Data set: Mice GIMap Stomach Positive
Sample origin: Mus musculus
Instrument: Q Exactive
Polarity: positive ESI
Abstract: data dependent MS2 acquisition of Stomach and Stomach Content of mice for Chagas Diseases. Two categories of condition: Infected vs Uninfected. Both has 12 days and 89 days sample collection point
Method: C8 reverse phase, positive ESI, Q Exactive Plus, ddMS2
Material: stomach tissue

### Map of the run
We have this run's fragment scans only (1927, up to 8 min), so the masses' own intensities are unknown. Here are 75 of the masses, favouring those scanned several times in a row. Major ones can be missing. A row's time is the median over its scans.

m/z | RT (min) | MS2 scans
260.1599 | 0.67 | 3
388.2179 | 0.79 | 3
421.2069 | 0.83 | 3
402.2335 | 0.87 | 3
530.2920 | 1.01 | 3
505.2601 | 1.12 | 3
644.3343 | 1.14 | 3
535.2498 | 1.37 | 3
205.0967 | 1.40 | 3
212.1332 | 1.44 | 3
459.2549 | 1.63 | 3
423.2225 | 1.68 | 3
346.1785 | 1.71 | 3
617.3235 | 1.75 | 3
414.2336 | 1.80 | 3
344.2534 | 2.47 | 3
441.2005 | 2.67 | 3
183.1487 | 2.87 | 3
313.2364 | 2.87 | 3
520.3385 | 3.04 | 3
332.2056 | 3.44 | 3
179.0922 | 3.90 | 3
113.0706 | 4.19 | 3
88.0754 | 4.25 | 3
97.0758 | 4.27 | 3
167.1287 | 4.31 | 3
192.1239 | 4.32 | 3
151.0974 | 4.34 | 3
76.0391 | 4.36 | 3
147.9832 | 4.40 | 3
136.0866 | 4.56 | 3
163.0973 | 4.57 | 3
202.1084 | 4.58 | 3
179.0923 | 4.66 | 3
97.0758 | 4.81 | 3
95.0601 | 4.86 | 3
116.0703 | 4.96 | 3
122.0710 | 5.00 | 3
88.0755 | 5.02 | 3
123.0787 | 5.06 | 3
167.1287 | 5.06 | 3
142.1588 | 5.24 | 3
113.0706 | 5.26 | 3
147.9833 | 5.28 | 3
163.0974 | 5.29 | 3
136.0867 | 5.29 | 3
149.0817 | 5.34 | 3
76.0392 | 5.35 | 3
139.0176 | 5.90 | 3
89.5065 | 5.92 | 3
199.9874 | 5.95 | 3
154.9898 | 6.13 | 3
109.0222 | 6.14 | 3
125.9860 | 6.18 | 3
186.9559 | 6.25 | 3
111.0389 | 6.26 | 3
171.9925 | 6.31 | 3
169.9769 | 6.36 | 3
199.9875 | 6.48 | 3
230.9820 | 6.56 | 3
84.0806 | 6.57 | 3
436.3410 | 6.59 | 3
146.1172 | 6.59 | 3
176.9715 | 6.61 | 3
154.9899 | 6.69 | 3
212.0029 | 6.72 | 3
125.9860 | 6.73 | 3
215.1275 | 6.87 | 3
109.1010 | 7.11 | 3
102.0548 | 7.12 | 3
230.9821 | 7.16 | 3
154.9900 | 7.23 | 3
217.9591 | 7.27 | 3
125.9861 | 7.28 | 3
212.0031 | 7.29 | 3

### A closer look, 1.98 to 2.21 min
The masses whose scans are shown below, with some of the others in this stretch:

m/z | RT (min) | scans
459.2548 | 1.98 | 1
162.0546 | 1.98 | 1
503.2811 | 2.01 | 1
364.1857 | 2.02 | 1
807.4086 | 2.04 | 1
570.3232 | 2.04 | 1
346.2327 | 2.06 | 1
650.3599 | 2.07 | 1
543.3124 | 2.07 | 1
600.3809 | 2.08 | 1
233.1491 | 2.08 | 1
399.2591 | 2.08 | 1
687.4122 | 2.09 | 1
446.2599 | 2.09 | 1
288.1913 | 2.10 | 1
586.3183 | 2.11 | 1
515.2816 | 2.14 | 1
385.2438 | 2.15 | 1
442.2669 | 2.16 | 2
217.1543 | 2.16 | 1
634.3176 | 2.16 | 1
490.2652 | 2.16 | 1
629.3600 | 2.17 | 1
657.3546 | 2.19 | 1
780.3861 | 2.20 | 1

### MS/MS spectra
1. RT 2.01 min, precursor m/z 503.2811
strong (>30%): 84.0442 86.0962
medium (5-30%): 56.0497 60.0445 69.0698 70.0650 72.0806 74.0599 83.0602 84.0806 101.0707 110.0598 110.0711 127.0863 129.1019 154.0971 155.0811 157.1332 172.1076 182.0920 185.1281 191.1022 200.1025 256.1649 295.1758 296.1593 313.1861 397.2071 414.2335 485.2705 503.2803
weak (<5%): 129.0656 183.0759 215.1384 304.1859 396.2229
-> Likely formula C21H38N6O8 ([M+H]+, ion C21H39N6O8+).
Peak assignments: 503.2803 = precursor; 485.2705 = C21H37N6O7+ (loss of H2O); 414.2335 = C18H32N5O6+ (loss of C3H7NO2); 397.2071 = C18H29N4O6+; 396.2229 = C18H30N5O5+; 304.1859 = C13H26N3O5+; 296.1593 = C14H22N3O4+; 295.1758 = C14H23N4O3+; 256.1649 = C12H22N3O3+; 215.1384 = C10H19N2O3+; 200.1025 = C8H14N3O3+; 191.1022 = C7H15N2O4+; 185.1281 = C9H17N2O2+; 183.0759 = C8H11N2O3+; 182.0920 = C8H12N3O2+; 172.1076 = C7H14N3O2+; 157.1332 = C8H17N2O+; 155.0811 = C7H11N2O2+; 154.0971 = C7H12N3O+; 129.1019 = C6H13N2O+; 129.0656 = C5H9N2O2+; 127.0863 = C6H11N2O+; 110.0711 = C5H8N3+; 110.0598 = C6H8NO+; 101.0707 = C4H9N2O+; 86.0962 = C5H12N+; 84.0806 = C5H10N+; 84.0442 = C4H6NO+; 83.0602 = C4H7N2+; 74.0599 = C3H8NO+; 72.0806 = C4H10N+; 70.0650 = C4H8N+; 69.0698 = C5H9+; 60.0445 = C2H6NO+; 56.0497 = C3H6N+

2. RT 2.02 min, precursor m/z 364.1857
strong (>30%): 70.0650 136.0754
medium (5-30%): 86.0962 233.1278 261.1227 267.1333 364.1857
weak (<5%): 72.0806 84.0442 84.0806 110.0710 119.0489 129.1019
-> Likely formula C18H25N3O5 ([M+H]+, ion C18H26N3O5+).
Peak assignments: 364.1857 = precursor; 267.1333 = C13H19N2O4+ (loss of C5H7NO); 261.1227 = C14H17N2O3+; 233.1278 = C13H17N2O2+; 136.0754 = C8H10NO+; 86.0962 = C5H12N+; 84.0806 = C5H10N+; 70.0650 = C4H8N+

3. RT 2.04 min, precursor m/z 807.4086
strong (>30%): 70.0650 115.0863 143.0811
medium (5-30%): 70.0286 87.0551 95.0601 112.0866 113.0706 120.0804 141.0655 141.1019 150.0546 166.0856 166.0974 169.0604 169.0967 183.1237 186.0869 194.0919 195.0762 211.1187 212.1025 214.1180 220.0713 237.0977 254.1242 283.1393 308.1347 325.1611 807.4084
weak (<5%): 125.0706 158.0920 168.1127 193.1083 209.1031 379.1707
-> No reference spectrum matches. No formula scored well. Fragments with one fitting formula: 169.0967 C8H13N2O2+, 169.0604 C7H9N2O3+, 166.0974 C8H12N3O+, 143.0811 C6H11N2O2+, 141.1019 C7H13N2O+, 141.0655 C6H9N2O2+, 120.0804 C8H10N+, 115.0863 C5H11N2O+, 113.0706 C5H9N2O+, 112.0866 C5H10N3+, 95.0601 C5H7N2+, 87.0551 C3H7N2O+, 70.0650 C4H8N+, 70.0286 C3H4NO+.

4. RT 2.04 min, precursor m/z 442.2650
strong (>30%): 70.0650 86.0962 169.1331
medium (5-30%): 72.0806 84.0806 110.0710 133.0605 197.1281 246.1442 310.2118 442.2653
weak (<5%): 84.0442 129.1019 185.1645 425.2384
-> Likely formula C20H35N5O6 ([M+H]+, ion C20H36N5O6+).
Peak assignments: 442.2653 = precursor; 310.2118 = C16H28N3O3+; 246.1442 = C10H20N3O4+; 197.1281 = C10H17N2O2+; 169.1331 = C9H17N2O+; 133.0605 = C4H9N2O3+; 129.1019 = C6H13N2O+; 110.0710 = C5H8N3+; 86.0962 = C5H12N+; 84.0806 = C5H10N+; 72.0806 = C4H10N+; 70.0650 = C4H8N+
Candidates for C20H35N5O6 [M+H]+, with the chance of each: CC(C)CC(NC(=O)C(NC(=O)C1CCCN1)C(C)C)C(=O)NC(CC(N)=O)C(=O)O (in silico): 0.10; CCC(C)C(NC(=O)C(NC(=O)C1CCCN1)C(C)C)C(=O)NC(CC(N)=O)C(=O)O (in silico): 0.05; not listed: 0.85

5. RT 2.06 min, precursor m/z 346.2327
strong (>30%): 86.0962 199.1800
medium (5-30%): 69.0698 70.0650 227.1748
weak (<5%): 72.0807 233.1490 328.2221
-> Tentatively Leu-Leu-Thr, CC(C)CC(N)C(=O)NC(CC(C)C)C(=O)NC(C(=O)O)C(C)O or a related isomer (C16H31N3O5, [M+H]+).
Peak assignments: 227.1748 = C12H23N2O2+; 199.1800 = C11H23N2O+; 86.0962 = C5H12N+; 70.0650 = C4H8N+; 69.0698 = C5H9+

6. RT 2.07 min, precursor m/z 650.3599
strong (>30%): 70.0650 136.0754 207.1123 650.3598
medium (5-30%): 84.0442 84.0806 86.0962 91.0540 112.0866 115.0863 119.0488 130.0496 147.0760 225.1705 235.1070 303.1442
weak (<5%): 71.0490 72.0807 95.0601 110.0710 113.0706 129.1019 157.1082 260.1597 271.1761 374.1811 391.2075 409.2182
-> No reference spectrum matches. Formula candidates: C28H52N5O12+ 0.09. Fragments with one fitting formula: 147.0760 C5H11N2O3+, 136.0754 C8H10NO+, 130.0496 C5H8NO3+, 115.0863 C5H11N2O+, 112.0866 C5H10N3+, 91.0540 C7H7+, 86.0962 C5H12N+, 84.0806 C5H10N+, 84.0442 C4H6NO+, 70.0650 C4H8N+.

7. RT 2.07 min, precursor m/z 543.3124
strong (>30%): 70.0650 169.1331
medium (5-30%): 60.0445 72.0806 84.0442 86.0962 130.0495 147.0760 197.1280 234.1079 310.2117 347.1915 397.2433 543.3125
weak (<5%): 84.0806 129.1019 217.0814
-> Likely formula C24H42N6O8 ([M+H]+, ion C24H43N6O8+).
Peak assignments: 543.3125 = precursor; 397.2433 = C19H33N4O5+; 347.1915 = C14H27N4O6+; 310.2117 = C16H28N3O3+; 234.1079 = C8H16N3O5+; 197.1280 = C10H17N2O2+; 169.1331 = C9H17N2O+; 147.0760 = C5H11N2O3+; 130.0495 = C5H8NO3+; 86.0962 = C5H12N+; 84.0442 = C4H6NO+; 72.0806 = C4H10N+; 70.0650 = C4H8N+; 60.0445 = C2H6NO+
Candidates for C24H42N6O8 [M+H]+, with the chance of each: CCC(C)C(NC(=O)C(NC(=O)C1CCCN1)C(C)C)C(=O)NC(CO)C(=O)NC(CCC(N)=O)C(=O)O (in silico): 0.17; not listed: 0.83

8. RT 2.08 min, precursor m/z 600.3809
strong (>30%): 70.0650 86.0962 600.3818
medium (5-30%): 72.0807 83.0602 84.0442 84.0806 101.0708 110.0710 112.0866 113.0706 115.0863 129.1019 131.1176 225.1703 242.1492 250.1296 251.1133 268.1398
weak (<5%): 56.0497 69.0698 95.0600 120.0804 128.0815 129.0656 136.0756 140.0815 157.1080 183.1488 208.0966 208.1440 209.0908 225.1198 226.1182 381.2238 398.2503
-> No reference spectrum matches. Formula candidates: C26H50N9O7+ 0.26. Fragments with one fitting formula: 131.1176 C6H15N2O+, 129.1019 C6H13N2O+, 115.0863 C5H11N2O+, 113.0706 C5H9N2O+, 112.0866 C5H10N3+, 110.0710 C5H8N3+, 101.0708 C4H9N2O+, 86.0962 C5H12N+, 84.0806 C5H10N+, 84.0442 C4H6NO+, 83.0602 C4H7N2+, 72.0807 C4H10N+, 70.0650 C4H8N+.

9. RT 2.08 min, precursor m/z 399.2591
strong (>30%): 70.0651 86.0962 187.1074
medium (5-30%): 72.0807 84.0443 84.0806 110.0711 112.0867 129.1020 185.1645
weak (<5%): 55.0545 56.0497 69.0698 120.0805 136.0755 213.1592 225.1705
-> Likely formula C19H34N4O5 ([M+H]+, ion C19H35N4O5+).
Peak assignments: 225.1705 = C11H21N4O+; 187.1074 = C8H15N2O3+; 185.1645 = C10H21N2O+; 129.1020 = C6H13N2O+; 120.0805 = C8H10N+; 112.0867 = C5H10N3+; 110.0711 = C5H8N3+; 86.0962 = C5H12N+; 84.0806 = C5H10N+; 84.0443 = C4H6NO+; 72.0807 = C4H10N+; 70.0651 = C4H8N+
Candidates for C19H34N4O5 [M+H]+, with the chance of each: CC(C)CC(N)C(=O)NC(C(=O)N1CCCC1C(=O)NC(C)C(=O)O)C(C)C (in silico): 0.06; CCC(C)C(N)C(=O)NC(C(=O)N1CCCC1C(=O)NC(C)C(=O)O)C(C)C (in silico): 0.04; CCC(C)C(NC(=O)C(N)C(C)C)C(=O)N1CCCC1C(=O)NC(C)C(=O)O (in silico): 0.04; not listed: 0.86

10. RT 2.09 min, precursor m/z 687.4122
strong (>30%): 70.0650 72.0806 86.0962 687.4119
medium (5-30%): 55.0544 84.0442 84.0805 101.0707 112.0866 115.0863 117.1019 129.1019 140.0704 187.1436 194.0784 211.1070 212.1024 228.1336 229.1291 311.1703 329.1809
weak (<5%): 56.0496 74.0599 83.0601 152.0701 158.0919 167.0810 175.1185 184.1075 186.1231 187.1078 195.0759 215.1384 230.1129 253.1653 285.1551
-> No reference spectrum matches. No formula scored well. Fragments with one fitting formula: 140.0704 C7H10NO2+, 129.1019 C6H13N2O+, 117.1019 C5H13N2O+, 115.0863 C5H11N2O+, 112.0866 C5H10N3+, 101.0707 C4H9N2O+, 86.0962 C5H12N+, 84.0805 C5H10N+, 84.0442 C4H6NO+, 72.0806 C4H10N+, 70.0650 C4H8N+, 55.0544 C4H7+.

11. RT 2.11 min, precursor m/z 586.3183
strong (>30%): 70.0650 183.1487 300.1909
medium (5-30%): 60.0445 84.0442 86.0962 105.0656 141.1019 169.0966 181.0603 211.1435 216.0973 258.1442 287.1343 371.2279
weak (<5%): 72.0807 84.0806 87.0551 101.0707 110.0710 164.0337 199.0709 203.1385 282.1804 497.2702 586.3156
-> Likely formula C25H43N7O9 ([M+H]+, ion C25H44N7O9+).
Peak assignments: 586.3156 = precursor; 300.1909 = C14H26N3O4+; 287.1343 = C11H19N4O5+; 258.1442 = C11H20N3O4+; 216.0973 = C8H14N3O4+; 211.1435 = C11H19N2O2+; 203.1385 = C9H19N2O3+; 183.1487 = C10H19N2O+; 181.0603 = C8H9N2O3+; 169.0966 = C8H13N2O2+; 141.1019 = C7H13N2O+; 105.0656 = C3H9N2O2+; 86.0962 = C5H12N+; 84.0442 = C4H6NO+; 70.0650 = C4H8N+; 60.0445 = C2H6NO+
Candidates for C25H43N7O9 [M+H]+, with the chance of each: CC(C)CC(NC(=O)C1CCCN1C(=O)C(C)NC(=O)C(CCC(N)=O)NC(=O)C(N)CO)C(=O)NC(C)C(=O)O (in silico): 0.15; not listed: 0.85

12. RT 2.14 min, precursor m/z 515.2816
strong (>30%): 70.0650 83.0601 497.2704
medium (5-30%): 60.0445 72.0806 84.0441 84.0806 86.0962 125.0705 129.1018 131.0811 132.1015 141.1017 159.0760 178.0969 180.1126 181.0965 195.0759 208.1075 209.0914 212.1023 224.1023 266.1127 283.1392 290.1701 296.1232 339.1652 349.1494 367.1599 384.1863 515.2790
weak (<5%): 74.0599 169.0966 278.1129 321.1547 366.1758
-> Tentative composition C22H39N6O8+.
Peak assignments: 515.2790 = precursor; 497.2704 = C22H37N6O7+ (loss of H2O); 384.1863 = C16H26N5O6+; 367.1599 = C16H23N4O6+; 339.1652 = C15H23N4O5+; 296.1232 = C13H18N3O5+; 290.1701 = C12H24N3O5+; 283.1392 = C12H19N4O4+; 278.1129 = C13H16N3O4+; 266.1127 = C12H16N3O4+; 224.1023 = C10H14N3O3+; 212.1023 = C9H14N3O3+; 209.0914 = C10H13N2O3+; 208.1075 = C10H14N3O2+; 195.0759 = C9H11N2O3+; 181.0965 = C9H13N2O2+; 180.1126 = C9H14N3O+; 178.0969 = C9H12N3O+; 169.0966 = C8H13N2O2+; 159.0760 = C6H11N2O3+; 141.1017 = C7H13N2O+; 132.1015 = C6H14NO2+; 131.0811 = C5H11N2O2+; 129.1018 = C6H13N2O+; 125.0705 = C6H9N2O+; 86.0962 = C5H12N+; 84.0806 = C5H10N+; 84.0441 = C4H6NO+; 83.0601 = C4H7N2+; 74.0599 = C3H8NO+; 72.0806 = C4H10N+; 70.0650 = C4H8N+; 60.0445 = C2H6NO+
Candidates for C22H38N6O8 [M+H]+, with the chance of each: CC(C)CC(N)C(=O)N1CCCC1C(=O)NC(CCC(N)=O)C(=O)NC(C(=O)NCC(=O)O)C(C)O: 0.07; CC(C)CC(NC(=O)C(NC(=O)CNC(=O)C(CCC(N)=O)NC(=O)C1CCCN1)C(C)O)C(=O)O (in silico): 0.04; not listed: 0.89

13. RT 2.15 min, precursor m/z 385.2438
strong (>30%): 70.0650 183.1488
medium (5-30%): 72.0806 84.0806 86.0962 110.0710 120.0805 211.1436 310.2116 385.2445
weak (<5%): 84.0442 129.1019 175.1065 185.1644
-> Likely formula C18H32N4O5 ([M+H]+, ion C18H33N4O5+).
Peak assignments: 385.2445 = precursor; 310.2116 = C16H28N3O3+ (loss of C2H5NO2); 211.1436 = C11H19N2O2+; 183.1488 = C10H19N2O+; 120.0805 = C8H10N+; 110.0710 = C5H8N3+; 86.0962 = C5H12N+; 84.0806 = C5H10N+; 72.0806 = C4H10N+; 70.0650 = C4H8N+
Candidates for C18H32N4O5 [M+H]+, with the chance of each: CCC(C)C(NC(=O)C1CCCN1)C(=O)NC(C(=O)NCC(=O)O)C(C)C (in silico): 0.14; CC(C)CC(NC(=O)C1CCCN1)C(=O)NC(C(=O)NCC(=O)O)C(C)C (in silico): 0.07; not listed: 0.79

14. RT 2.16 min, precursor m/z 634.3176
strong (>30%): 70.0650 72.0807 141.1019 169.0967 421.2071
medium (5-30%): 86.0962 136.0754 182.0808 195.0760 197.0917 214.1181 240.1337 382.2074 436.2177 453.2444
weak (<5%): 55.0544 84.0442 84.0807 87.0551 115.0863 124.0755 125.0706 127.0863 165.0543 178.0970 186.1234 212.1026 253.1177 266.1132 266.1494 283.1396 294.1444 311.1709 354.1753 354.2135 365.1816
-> Likely formula C29H43N7O9 ([M+H]+, ion C29H44N7O9+).
Peak assignments: 453.2444 = C20H33N6O6+; 436.2177 = C20H30N5O6+; 421.2071 = C20H29N4O6+; 253.1177 = C12H17N2O4+; 240.1337 = C11H18N3O3+; 214.1181 = C9H16N3O3+; 212.1026 = C9H14N3O3+; 197.0917 = C9H13N2O3+; 195.0760 = C9H11N2O3+; 182.0808 = C9H12NO3+; 169.0967 = C8H13N2O2+; 141.1019 = C7H13N2O+; 136.0754 = C8H10NO+; 115.0863 = C5H11N2O+; 86.0962 = C5H12N+; 72.0807 = C4H10N+; 70.0650 = C4H8N+
Candidates for C29H43N7O9 [M+H]+, with the chance of each: CC(NC(=O)C(C)NC(=O)C1CCCN1C(=O)C(CC(N)=O)NC(=O)C(N)C(C)C)C(=O)NC(Cc1ccc(O)cc1)C(=O)O (in silico): 0.17; not listed: 0.83

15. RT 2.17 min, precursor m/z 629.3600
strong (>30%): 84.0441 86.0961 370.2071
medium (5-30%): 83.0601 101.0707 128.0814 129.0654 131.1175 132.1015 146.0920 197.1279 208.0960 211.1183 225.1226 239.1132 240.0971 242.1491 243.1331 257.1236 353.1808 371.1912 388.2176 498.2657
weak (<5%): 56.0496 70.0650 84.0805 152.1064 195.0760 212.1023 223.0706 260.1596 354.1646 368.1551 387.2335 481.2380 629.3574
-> Likely formula C27H48N8O9 ([M+H]+, ion C27H49N8O9+).
Peak assignments: 629.3574 = precursor; 498.2657 = C21H36N7O7+; 388.2176 = C16H30N5O6+; 371.1912 = C16H27N4O6+; 257.1236 = C10H17N4O4+; 243.1331 = C11H19N2O4+; 242.1491 = C11H20N3O3+; 240.0971 = C10H14N3O4+; 239.1132 = C10H15N4O3+; 225.1226 = C11H17N2O3+; 212.1023 = C9H14N3O3+; 211.1183 = C9H15N4O2+; 208.0960 = C11H14NO3+; 197.1279 = C10H17N2O2+; 146.0920 = C5H12N3O2+; 132.1015 = C6H14NO2+; 131.1175 = C6H15N2O+; 129.0654 = C5H9N2O2+; 128.0814 = C5H10N3O+; 101.0707 = C4H9N2O+; 86.0961 = C5H12N+; 84.0441 = C4H6NO+; 83.0601 = C4H7N2+; 70.0650 = C4H8N+

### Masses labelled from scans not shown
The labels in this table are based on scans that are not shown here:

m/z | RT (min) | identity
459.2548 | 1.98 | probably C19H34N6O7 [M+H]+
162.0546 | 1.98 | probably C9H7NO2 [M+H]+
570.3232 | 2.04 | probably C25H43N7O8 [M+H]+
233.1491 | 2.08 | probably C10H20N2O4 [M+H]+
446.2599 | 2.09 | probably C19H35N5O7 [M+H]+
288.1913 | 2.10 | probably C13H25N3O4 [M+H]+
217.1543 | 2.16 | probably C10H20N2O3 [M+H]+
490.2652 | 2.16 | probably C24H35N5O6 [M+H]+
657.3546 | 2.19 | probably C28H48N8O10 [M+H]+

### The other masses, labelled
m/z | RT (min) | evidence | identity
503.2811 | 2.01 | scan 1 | probably C21H38N6O8 [M+H]+
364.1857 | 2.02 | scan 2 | probably C18H25N3O5 [M+H]+
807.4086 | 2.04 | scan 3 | unknown
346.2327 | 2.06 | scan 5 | tentatively Leu-Leu-Thr or an isomer, C16H31N3O5 [M+H]+
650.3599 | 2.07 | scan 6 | unknown
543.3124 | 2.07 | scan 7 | probably C24H42N6O8 [M+H]+
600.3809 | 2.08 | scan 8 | unknown
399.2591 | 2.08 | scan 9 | probably C19H34N4O5 [M+H]+
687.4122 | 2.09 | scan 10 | unknown
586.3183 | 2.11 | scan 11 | probably C25H43N7O9 [M+H]+
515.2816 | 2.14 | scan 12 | tentatively C22H39N6O8+
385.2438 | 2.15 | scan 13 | probably C18H32N4O5 [M+H]+
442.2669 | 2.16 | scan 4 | probably C20H35N5O6 [M+H]+
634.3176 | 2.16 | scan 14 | probably C29H43N7O9 [M+H]+
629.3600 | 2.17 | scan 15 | probably C27H48N8O9 [M+H]+
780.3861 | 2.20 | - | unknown